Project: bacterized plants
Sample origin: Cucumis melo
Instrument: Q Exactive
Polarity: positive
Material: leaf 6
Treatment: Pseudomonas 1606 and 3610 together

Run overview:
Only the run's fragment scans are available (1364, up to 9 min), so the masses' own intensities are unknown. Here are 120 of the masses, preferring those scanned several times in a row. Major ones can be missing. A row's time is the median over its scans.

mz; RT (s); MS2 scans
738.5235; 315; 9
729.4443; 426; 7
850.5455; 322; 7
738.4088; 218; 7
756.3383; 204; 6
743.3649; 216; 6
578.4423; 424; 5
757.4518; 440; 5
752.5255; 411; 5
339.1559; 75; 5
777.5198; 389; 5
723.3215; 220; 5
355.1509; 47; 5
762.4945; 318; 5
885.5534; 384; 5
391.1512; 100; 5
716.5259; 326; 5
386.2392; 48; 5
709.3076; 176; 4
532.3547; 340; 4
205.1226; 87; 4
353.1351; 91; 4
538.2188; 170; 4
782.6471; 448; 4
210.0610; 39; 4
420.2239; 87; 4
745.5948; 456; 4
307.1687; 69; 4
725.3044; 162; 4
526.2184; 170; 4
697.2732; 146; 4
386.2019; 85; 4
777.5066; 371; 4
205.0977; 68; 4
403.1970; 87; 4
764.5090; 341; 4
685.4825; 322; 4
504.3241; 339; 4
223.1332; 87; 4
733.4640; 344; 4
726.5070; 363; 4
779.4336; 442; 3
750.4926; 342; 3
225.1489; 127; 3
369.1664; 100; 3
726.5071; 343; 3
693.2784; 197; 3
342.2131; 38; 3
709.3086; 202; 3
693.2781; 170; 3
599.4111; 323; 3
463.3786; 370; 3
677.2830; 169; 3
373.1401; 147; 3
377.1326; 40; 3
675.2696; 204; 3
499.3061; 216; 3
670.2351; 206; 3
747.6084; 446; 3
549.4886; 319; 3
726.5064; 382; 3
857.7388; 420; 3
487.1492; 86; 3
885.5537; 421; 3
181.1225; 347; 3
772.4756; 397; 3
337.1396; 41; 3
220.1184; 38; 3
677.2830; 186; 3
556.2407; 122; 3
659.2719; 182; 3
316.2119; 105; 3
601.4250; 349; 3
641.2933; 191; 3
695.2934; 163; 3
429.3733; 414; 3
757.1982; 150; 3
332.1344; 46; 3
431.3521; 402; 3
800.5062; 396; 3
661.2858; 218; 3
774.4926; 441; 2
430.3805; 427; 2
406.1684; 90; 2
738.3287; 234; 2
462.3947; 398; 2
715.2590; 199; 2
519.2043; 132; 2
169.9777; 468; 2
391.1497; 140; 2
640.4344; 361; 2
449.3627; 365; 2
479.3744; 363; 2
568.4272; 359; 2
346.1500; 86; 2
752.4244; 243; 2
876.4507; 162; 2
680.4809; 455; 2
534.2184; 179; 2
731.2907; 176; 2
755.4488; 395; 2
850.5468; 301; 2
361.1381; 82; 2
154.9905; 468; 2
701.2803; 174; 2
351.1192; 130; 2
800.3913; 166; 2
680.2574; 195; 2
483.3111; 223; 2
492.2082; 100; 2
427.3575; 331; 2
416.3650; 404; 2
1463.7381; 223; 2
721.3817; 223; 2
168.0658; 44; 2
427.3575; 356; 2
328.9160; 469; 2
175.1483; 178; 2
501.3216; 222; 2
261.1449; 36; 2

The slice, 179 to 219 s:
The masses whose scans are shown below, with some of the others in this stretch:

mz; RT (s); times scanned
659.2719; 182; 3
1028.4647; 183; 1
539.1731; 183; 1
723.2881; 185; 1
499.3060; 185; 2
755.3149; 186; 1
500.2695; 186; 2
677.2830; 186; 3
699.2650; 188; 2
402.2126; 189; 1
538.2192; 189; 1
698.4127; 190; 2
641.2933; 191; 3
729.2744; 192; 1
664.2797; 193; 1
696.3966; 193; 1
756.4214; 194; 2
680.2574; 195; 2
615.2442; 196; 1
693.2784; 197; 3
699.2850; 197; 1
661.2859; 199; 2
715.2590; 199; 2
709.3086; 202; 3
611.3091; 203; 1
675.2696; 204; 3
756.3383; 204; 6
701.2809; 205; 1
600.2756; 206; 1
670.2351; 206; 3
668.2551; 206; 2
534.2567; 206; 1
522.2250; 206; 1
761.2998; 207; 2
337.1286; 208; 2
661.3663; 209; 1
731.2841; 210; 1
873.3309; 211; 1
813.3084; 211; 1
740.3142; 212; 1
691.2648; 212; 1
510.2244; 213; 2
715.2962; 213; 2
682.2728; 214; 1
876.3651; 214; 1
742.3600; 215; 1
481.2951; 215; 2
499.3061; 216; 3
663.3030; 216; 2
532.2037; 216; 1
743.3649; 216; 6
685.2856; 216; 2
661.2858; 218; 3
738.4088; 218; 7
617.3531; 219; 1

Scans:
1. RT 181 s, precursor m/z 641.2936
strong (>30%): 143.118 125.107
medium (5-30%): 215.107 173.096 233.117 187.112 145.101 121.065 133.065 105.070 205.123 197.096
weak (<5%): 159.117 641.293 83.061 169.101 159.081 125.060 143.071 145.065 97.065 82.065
Fragments with one fitting formula: 145.101 C11H13+, 143.118 C7H15N2O+, 125.107 C7H13N2+, 121.065 C8H9O+, 105.070 C8H9+. Ranked ion formulas (unconfirmed): C30H45N2O13+ 0.13. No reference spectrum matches.

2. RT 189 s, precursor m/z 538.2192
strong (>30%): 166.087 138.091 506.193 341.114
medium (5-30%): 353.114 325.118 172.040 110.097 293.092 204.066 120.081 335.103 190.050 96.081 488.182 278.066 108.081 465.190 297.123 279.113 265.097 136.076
Ion C28H32N3O8+, likely [M+H]+ of C28H31N3O8; structure open.
Peaks: 96.081 = C6H10N+; 108.081 = C7H10N+; 110.097 = C7H12N+; 120.081 = C8H10N+; 136.076 = C8H10NO+; 138.091 = C8H12NO+; 166.087 = C9H12NO2+; 172.040 = C10H6NO2+; 190.050 = C10H8NO3+; 204.066 = C11H10NO3+; 265.097 = C16H13N2O2+; 278.066 = C13H12NO6+; 279.113 = C17H15N2O2+; 293.092 = C17H13N2O3+; 297.123 = C17H17N2O3+; 325.118 = C18H17N2O4+; 335.103 = C19H15N2O4+; 341.114 = C18H17N2O5+; 353.114 = C19H17N2O5+; 488.182 = C27H26N3O6+; 506.193 = C27H28N3O7+

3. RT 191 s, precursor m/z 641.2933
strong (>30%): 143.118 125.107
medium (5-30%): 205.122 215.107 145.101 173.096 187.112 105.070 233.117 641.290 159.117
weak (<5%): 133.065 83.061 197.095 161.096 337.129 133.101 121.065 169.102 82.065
Fragments with one fitting formula: 159.117 C12H15+, 145.101 C11H13+, 143.118 C7H15N2O+, 125.107 C7H13N2+, 105.070 C8H9+. Ranked ion formulas (unconfirmed): C31H41N6O9+ 0.15; C30H45N2O13+ 0.09. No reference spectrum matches.

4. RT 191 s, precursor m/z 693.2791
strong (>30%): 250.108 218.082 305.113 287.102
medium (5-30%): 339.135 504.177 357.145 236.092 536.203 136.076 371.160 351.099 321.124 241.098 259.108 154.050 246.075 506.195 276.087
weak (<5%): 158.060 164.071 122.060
Fragments with one fitting formula: 154.050 C7H8NO3+, 136.076 C8H10NO+. No confident formula. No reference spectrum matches.

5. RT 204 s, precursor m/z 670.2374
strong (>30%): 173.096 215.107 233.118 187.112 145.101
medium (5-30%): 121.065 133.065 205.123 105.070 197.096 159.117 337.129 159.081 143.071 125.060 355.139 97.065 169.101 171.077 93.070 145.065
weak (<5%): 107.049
Best ion formula, uncertain: C30H40NO16+.
Peaks: 93.070 = C7H9+; 97.065 = C6H9O+; 105.070 = C8H9+; 107.049 = C7H7O+; 121.065 = C8H9O+; 125.060 = C7H9O2+; 133.065 = C9H9O+; 143.071 = C7H11O3+; 145.065 = C10H9O+; 145.101 = C11H13+; 159.081 = C11H11O+; 159.117 = C12H15+; 169.101 = C13H13+; 173.096 = C12H13O+; 187.112 = C13H15O+; 197.096 = C14H13O+; 205.123 = C13H17O2+; 215.107 = C14H15O2+; 233.118 = C14H17O3+; 337.129 = C17H21O7+; 355.139 = C17H23O8+

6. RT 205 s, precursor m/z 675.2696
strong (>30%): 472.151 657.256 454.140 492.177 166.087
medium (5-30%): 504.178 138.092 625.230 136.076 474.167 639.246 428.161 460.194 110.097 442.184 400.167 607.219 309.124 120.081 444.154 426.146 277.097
Ion C35H39N4O10+, likely [M+H]+ of C35H38N4O10; structure open. Class: Tetrapyrroles and derivatives.
Peaks: 110.097 = C7H12N+; 120.081 = C8H10N+; 136.076 = C8H10NO+; 138.092 = C8H12NO+; 166.087 = C9H12NO2+; 277.097 = C17H13N2O2+; 309.124 = C18H17N2O3+; 426.146 = C25H20N3O4+; 428.161 = C25H22N3O4+; 444.154 = C22H24N2O8+•; 454.140 = C26H20N3O5+; 472.151 = C26H22N3O6+; 474.167 = C26H24N3O6+; 492.177 = C26H26N3O7+; 504.178 = C27H26N3O7+; 607.219 = C34H31N4O7+; 625.230 = C34H33N4O8+; 639.246 = C35H35N4O8+; 657.256 = C35H37N4O9+

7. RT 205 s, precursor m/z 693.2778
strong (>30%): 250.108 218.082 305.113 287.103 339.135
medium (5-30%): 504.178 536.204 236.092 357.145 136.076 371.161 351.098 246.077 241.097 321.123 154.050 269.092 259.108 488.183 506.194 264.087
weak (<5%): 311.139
Best ion formula, uncertain: C35H41N4O11+. This ion alone may not settle the call.
Peaks: 136.076 = C8H10NO+; 154.050 = C7H8NO3+; 218.082 = C12H12NO3+; 236.092 = C12H14NO4+; 241.097 = C14H13N2O2+; 246.077 = C13H12NO4+; 250.108 = C13H16NO4+; 259.108 = C14H15N2O3+; 264.087 = C13H14NO5+; 269.092 = C15H13N2O3+; 287.103 = C15H15N2O4+; 305.113 = C15H17N2O5+; 311.139 = C18H19N2O3+; 321.123 = C19H17N2O3+; 339.135 = C19H19N2O4+; 351.098 = C19H15N2O5+; 357.145 = C19H21N2O5+; 371.161 = C20H23N2O5+; 504.178 = C27H26N3O7+; 506.194 = C27H28N3O7+; 536.204 = C28H30N3O8+

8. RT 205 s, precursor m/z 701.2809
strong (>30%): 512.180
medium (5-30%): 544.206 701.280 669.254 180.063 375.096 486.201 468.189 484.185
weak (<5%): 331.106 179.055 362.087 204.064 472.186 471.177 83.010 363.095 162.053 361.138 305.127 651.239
[M+Na]+ of C35H42N4O10; best candidate, uncertain: Hv-NCC-1, COC(=O)C1C(=O)c2c([nH]c(Cc3[nH]c(C=O)c(C)c3CCO)c2C)C1c1[nH]c(CC2NC(=O)C(C(O)CO)=C2C)c(C)c1CCC(=O)O.
Possible structures for C35H42N4O10 [M+Na]+ (probability): Hv-NCC-1, COC(=O)C1C(=O)c2c([nH]c(Cc3[nH]c(C=O)c(C)c3CCO)c2C)C1c1[nH]c(CC2NC(=O)C(C(O)CO)=C2C)c(C)c1CCC(=O)O, p=52%; other, p=48%
Peaks: 180.063 = C7H11NNaO3+; 375.096 = C19H16N2NaO5+; 468.189 = C26H27N3NaO4+; 484.185 = C26H27N3NaO5+; 486.201 = C26H29N3NaO5+; 512.180 = C27H27N3NaO6+; 544.206 = C28H31N3NaO7+; 669.254 = C34H38N4NaO9+; 701.280 = C35H42N4NaO10+ precursor

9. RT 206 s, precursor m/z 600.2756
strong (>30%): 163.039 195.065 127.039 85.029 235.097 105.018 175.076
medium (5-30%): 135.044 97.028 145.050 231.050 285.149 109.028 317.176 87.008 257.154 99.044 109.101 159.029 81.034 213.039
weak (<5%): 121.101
Ranked ion formulas (unconfirmed): C39H38NO5+ 0.62. Assuming C39H38NO5+: fragment formulas: 317.176 C19H25O4+, 285.149 C18H21O3+, 257.154 C17H21O2+, 235.097 C13H15O4+, 195.065 C10H11O4+, 175.076 C11H11O2+, 163.039 C9H7O3+, 159.029 C6H7O5+, 145.050 C6H9O4+, 135.044 C8H7O2+, 127.039 C6H7O3+, 121.101 C9H13+, 109.101 C8H13+, 109.028 C6H5O2+, 105.018 C3H5O4+, 99.044 C5H7O2+, 97.028 C5H5O2+, 87.008 C3H3O3+, 85.029 C4H5O2+, 81.034 C5H5O+. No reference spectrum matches.

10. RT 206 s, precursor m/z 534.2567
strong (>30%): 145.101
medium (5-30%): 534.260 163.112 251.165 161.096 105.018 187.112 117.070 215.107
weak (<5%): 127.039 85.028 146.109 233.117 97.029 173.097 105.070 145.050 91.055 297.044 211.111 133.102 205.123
Fragments with one fitting formula: 163.112 C11H15O+, 145.101 C11H13+, 117.070 C9H9+, 105.018 C3H5O4+. No confident formula. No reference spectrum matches.

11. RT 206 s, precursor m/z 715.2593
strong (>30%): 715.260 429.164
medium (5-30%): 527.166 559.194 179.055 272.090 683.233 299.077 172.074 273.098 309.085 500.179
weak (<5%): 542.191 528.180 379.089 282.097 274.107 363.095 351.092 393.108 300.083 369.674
Best ion formula, uncertain: C35H40N4NaO11+.
Peaks: 172.074 = C9H11NNaO+; 179.055 = C6H11O6+; 272.090 = C13H15NNaO4+; 282.097 = C13H16NO6+; 309.085 = C15H14N2NaO4+; 429.164 = C20H26N2NaO7+; 500.179 = C26H27N3NaO6+; 527.166 = C26H27N2O10+; 683.233 = C34H36N4NaO10+; 715.260 = C35H40N4NaO11+ precursor

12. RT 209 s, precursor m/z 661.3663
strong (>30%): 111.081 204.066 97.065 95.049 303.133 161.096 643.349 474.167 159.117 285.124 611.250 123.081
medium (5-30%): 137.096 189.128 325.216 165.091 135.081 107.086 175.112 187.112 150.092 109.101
Fragments with one fitting formula: 159.117 C12H15+, 150.092 C9H12NO+, 137.096 C9H13O+, 135.081 C9H11O+, 123.081 C8H11O+, 111.081 C7H11O+, 109.101 C8H13+, 107.086 C8H11+, 97.065 C6H9O+, 95.049 C6H7O+. No confident formula. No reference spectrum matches.

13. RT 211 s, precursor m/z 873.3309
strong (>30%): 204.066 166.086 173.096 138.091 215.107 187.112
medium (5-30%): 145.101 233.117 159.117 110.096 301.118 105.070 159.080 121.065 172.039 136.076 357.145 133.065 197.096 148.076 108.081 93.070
Fragments with one fitting formula: 159.117 C12H15+, 159.080 C11H11O+, 145.101 C11H13+, 138.091 C8H12NO+, 136.076 C8H10NO+, 121.065 C8H9O+, 110.096 C7H12N+, 108.081 C7H10N+, 105.070 C8H9+, 93.070 C7H9+. No confident formula. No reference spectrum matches.

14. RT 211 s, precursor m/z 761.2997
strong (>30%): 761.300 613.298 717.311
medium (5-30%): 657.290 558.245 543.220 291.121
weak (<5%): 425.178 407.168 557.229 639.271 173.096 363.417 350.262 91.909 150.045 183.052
Ion C36H50NaO16+, likely [M+Na]+ of C36H50O16; structure open.
Peaks: 291.121 = C14H20NaO5+; 407.168 = C19H28NaO8+; 425.178 = C19H30NaO9+; 543.220 = C27H36NaO10+; 613.298 = C32H46NaO10+; 717.311 = C35H50NaO14+; 761.300 = C36H50NaO16+ precursor

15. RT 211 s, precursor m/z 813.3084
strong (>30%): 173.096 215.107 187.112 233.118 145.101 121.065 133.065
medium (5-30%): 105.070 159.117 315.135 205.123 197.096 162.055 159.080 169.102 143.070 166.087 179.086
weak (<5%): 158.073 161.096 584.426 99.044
Fragments with one fitting formula: 169.102 C13H13+, 159.117 C12H15+, 159.080 C11H11O+, 145.101 C11H13+, 143.070 C7H11O3+, 121.065 C8H9O+, 105.070 C8H9+. No confident formula. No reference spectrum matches.

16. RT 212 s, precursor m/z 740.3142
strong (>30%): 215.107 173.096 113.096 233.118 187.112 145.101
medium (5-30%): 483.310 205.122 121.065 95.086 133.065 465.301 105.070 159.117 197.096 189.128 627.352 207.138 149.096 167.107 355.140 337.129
Ranked ion formulas (unconfirmed): C35H50NO16+ 0.66. If right, neutral C35H46O16, [M+NH4]+. Assuming C35H50NO16+: peaks explained: 483.310 C30H43O5+, 465.301 C30H41O4+, 355.140 C17H23O8+, 337.129 C17H21O7+, 233.118 C14H17O3+, 215.107 C14H15O2+, 207.138 C13H19O2+, 205.122 C13H17O2+, 197.096 C14H13O+, 189.128 C13H17O+, 187.112 C13H15O+, 173.096 C12H13O+, 167.107 C10H15O2+, 159.117 C12H15+, 149.096 C10H13O+, 145.101 C11H13+, 133.065 C9H9O+, 121.065 C8H9O+, 113.096 C7H13O+, 105.070 C8H9+, 95.086 C7H11+. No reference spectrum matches.

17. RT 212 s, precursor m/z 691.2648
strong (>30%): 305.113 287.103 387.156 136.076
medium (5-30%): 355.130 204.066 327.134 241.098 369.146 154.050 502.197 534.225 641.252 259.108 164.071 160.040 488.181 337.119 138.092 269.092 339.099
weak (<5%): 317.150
Best ion formula, uncertain: C35H39N4O11+.
Peaks: 136.076 = C8H10NO+; 138.092 = C8H12NO+; 154.050 = C7H8NO3+; 160.040 = C9H6NO2+; 164.071 = C9H10NO2+; 204.066 = C11H10NO3+; 241.098 = C14H13N2O2+; 259.108 = C14H15N2O3+; 269.092 = C15H13N2O3+; 287.103 = C15H15N2O4+; 305.113 = C15H17N2O5+; 317.150 = C17H21N2O4+; 327.134 = C18H19N2O4+; 337.119 = C19H17N2O4+; 355.130 = C19H19N2O5+; 387.156 = C20H23N2O6+; 488.181 = C27H26N3O6+; 502.197 = C28H28N3O6+; 534.225 = C29H32N3O7+

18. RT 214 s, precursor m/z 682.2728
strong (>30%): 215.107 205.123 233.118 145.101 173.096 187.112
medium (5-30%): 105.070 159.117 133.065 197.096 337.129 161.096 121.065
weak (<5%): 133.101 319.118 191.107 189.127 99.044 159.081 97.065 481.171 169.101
Fragments with one fitting formula: 159.117 C12H15+, 145.101 C11H13+, 121.065 C8H9O+, 105.070 C8H9+. Ranked ion formulas (unconfirmed): C32H44NO15+ 0.39. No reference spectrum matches.

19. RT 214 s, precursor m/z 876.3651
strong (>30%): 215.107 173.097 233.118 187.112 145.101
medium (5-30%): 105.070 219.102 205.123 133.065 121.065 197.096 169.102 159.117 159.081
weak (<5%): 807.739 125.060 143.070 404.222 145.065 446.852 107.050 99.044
Fragments with one fitting formula: 159.117 C12H15+, 145.101 C11H13+, 121.065 C8H9O+, 105.070 C8H9+. No confident formula. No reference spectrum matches.

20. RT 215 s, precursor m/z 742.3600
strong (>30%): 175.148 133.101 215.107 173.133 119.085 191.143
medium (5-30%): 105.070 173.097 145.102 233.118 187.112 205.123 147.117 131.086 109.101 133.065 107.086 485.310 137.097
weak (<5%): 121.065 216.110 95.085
Ranked ion formulas (unconfirmed): C43H52NO10+ 0.50. If right, neutral C43H51NO10, [M+H]+. Assuming C43H52NO10+: assigned product ions: 233.118 C14H17O3+, 215.107 C14H15O2+, 205.123 C13H17O2+, 191.143 C13H19O+, 187.112 C13H15O+, 175.148 C13H19+, 173.133 C13H17+, 173.097 C12H13O+, 147.117 C11H15+, 145.102 C11H13+, 137.097 C9H13O+, 133.101 C10H13+, 133.065 C9H9O+, 131.086 C10H11+, 121.065 C8H9O+, 119.085 C9H11+, 109.101 C8H13+, 107.086 C8H11+, 105.070 C8H9+, 95.085 C7H11+. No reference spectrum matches.

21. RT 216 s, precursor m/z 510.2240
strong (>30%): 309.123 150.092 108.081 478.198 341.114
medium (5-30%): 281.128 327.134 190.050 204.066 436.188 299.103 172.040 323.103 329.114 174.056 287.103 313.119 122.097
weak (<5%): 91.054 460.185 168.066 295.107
Best ion formula, uncertain: C27H32N3O7+.
Peaks: 91.054 = C7H7+; 108.081 = C7H10N+; 122.097 = C8H12N+; 150.092 = C9H12NO+; 168.066 = C8H10NO3+; 172.040 = C10H6NO2+; 174.056 = C10H8NO2+; 190.050 = C10H8NO3+; 204.066 = C11H10NO3+; 281.128 = C17H17N2O2+; 287.103 = C15H15N2O4+; 295.107 = C17H15N2O3+; 299.103 = C16H15N2O4+; 309.123 = C18H17N2O3+; 313.119 = C17H17N2O4+; 323.103 = C18H15N2O4+; 327.134 = C18H19N2O4+; 329.114 = C17H17N2O5+; 341.114 = C18H17N2O5+; 436.188 = C24H26N3O5+; 478.198 = C26H28N3O6+

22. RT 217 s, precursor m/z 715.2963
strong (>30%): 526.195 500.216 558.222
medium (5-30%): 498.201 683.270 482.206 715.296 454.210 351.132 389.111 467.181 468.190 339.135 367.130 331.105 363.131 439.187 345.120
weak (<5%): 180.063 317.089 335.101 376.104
Ion C36H44N4NaO10+, likely [M+Na]+ of C36H44N4O10; structure open. Class: Tetrapyrroles and derivatives.
Peaks: 180.063 = C7H11NNaO3+; 351.132 = C18H20N2NaO4+; 389.111 = C20H18N2NaO5+; 454.210 = C26H29N3NaO3+; 467.181 = C25H27N2O7+; 468.190 = C26H27N3NaO4+; 482.206 = C27H29N3NaO4+; 498.201 = C27H29N3NaO5+; 500.216 = C27H31N3NaO5+; 526.195 = C28H29N3NaO6+; 558.222 = C29H33N3NaO7+; 683.270 = C35H40N4NaO9+; 715.296 = C36H44N4NaO10+ precursor

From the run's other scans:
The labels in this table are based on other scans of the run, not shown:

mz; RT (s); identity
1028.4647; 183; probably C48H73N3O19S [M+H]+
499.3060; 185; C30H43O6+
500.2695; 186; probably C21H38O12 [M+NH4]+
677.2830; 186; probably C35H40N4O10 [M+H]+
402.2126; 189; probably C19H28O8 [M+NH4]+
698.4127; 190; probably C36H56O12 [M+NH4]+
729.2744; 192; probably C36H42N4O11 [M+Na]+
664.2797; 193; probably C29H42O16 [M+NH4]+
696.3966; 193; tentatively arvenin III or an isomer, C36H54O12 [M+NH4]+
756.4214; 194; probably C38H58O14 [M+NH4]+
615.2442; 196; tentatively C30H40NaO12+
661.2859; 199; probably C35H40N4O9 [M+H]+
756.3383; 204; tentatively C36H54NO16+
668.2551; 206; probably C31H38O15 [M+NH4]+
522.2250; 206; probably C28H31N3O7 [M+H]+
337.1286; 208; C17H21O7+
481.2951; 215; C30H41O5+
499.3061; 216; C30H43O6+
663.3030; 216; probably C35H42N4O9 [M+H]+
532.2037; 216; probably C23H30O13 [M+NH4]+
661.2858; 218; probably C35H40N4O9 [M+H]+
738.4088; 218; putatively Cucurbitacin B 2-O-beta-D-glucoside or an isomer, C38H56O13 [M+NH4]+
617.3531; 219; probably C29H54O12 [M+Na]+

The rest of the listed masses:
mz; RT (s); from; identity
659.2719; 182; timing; probably [M+H-H2O]+ of the molecule that gives 677.2830 (C35H40N4O10)
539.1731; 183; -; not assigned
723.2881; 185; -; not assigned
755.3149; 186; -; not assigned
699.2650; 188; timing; probably [M+Na]+ of the molecule that gives 677.2830 (C35H40N4O10)
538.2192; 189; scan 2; probably C28H31N3O8 [M+H]+
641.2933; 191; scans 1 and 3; not assigned
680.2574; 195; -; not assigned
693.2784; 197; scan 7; tentatively C35H41N4O11+
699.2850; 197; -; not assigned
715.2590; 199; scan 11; tentatively C35H40N4NaO11+
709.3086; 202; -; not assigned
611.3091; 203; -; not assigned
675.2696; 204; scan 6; probably C35H38N4O10 [M+H]+
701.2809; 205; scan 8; tentatively Hv-NCC-1, C35H42N4O10 [M+Na]+
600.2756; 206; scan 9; not assigned
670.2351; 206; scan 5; tentatively C30H40NO16+
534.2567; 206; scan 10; not assigned
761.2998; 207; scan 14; probably C36H50O16 [M+Na]+
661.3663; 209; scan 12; not assigned
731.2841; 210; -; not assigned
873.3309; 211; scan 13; not assigned
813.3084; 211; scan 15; not assigned
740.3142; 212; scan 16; not assigned
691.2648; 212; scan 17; tentatively C35H39N4O11+
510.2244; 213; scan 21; tentatively C27H32N3O7+
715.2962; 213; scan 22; probably C36H44N4O10 [M+Na]+
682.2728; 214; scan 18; not assigned
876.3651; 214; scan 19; not assigned
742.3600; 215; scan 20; not assigned
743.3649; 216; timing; probably [M+Na]+ of the molecule that gives 738.4088 (putatively Cucurbitacin B 2-O-beta-D-glucoside or an isomer)
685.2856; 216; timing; probably [M+Na]+ of the molecule that gives 663.3030 (C35H42N4O9)

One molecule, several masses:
- At 186 s, 3 masses probably come from one molecule, C35H40N4O10: 677.2830 [M+H]+, 699.2650 [M+Na]+ and 659.2719 [M+H-H2O]+.
- At 216 s, 2 masses probably come from one molecule, C35H42N4O9: 663.3030 [M+H]+ and 685.2856 [M+Na]+.
- At 218 s, 2 masses probably come from one molecule, putatively Cucurbitacin B 2-O-beta-D-glucoside or an isomer (C38H56O13): 738.4088 [M+NH4]+ and 743.3649 [M+Na]+.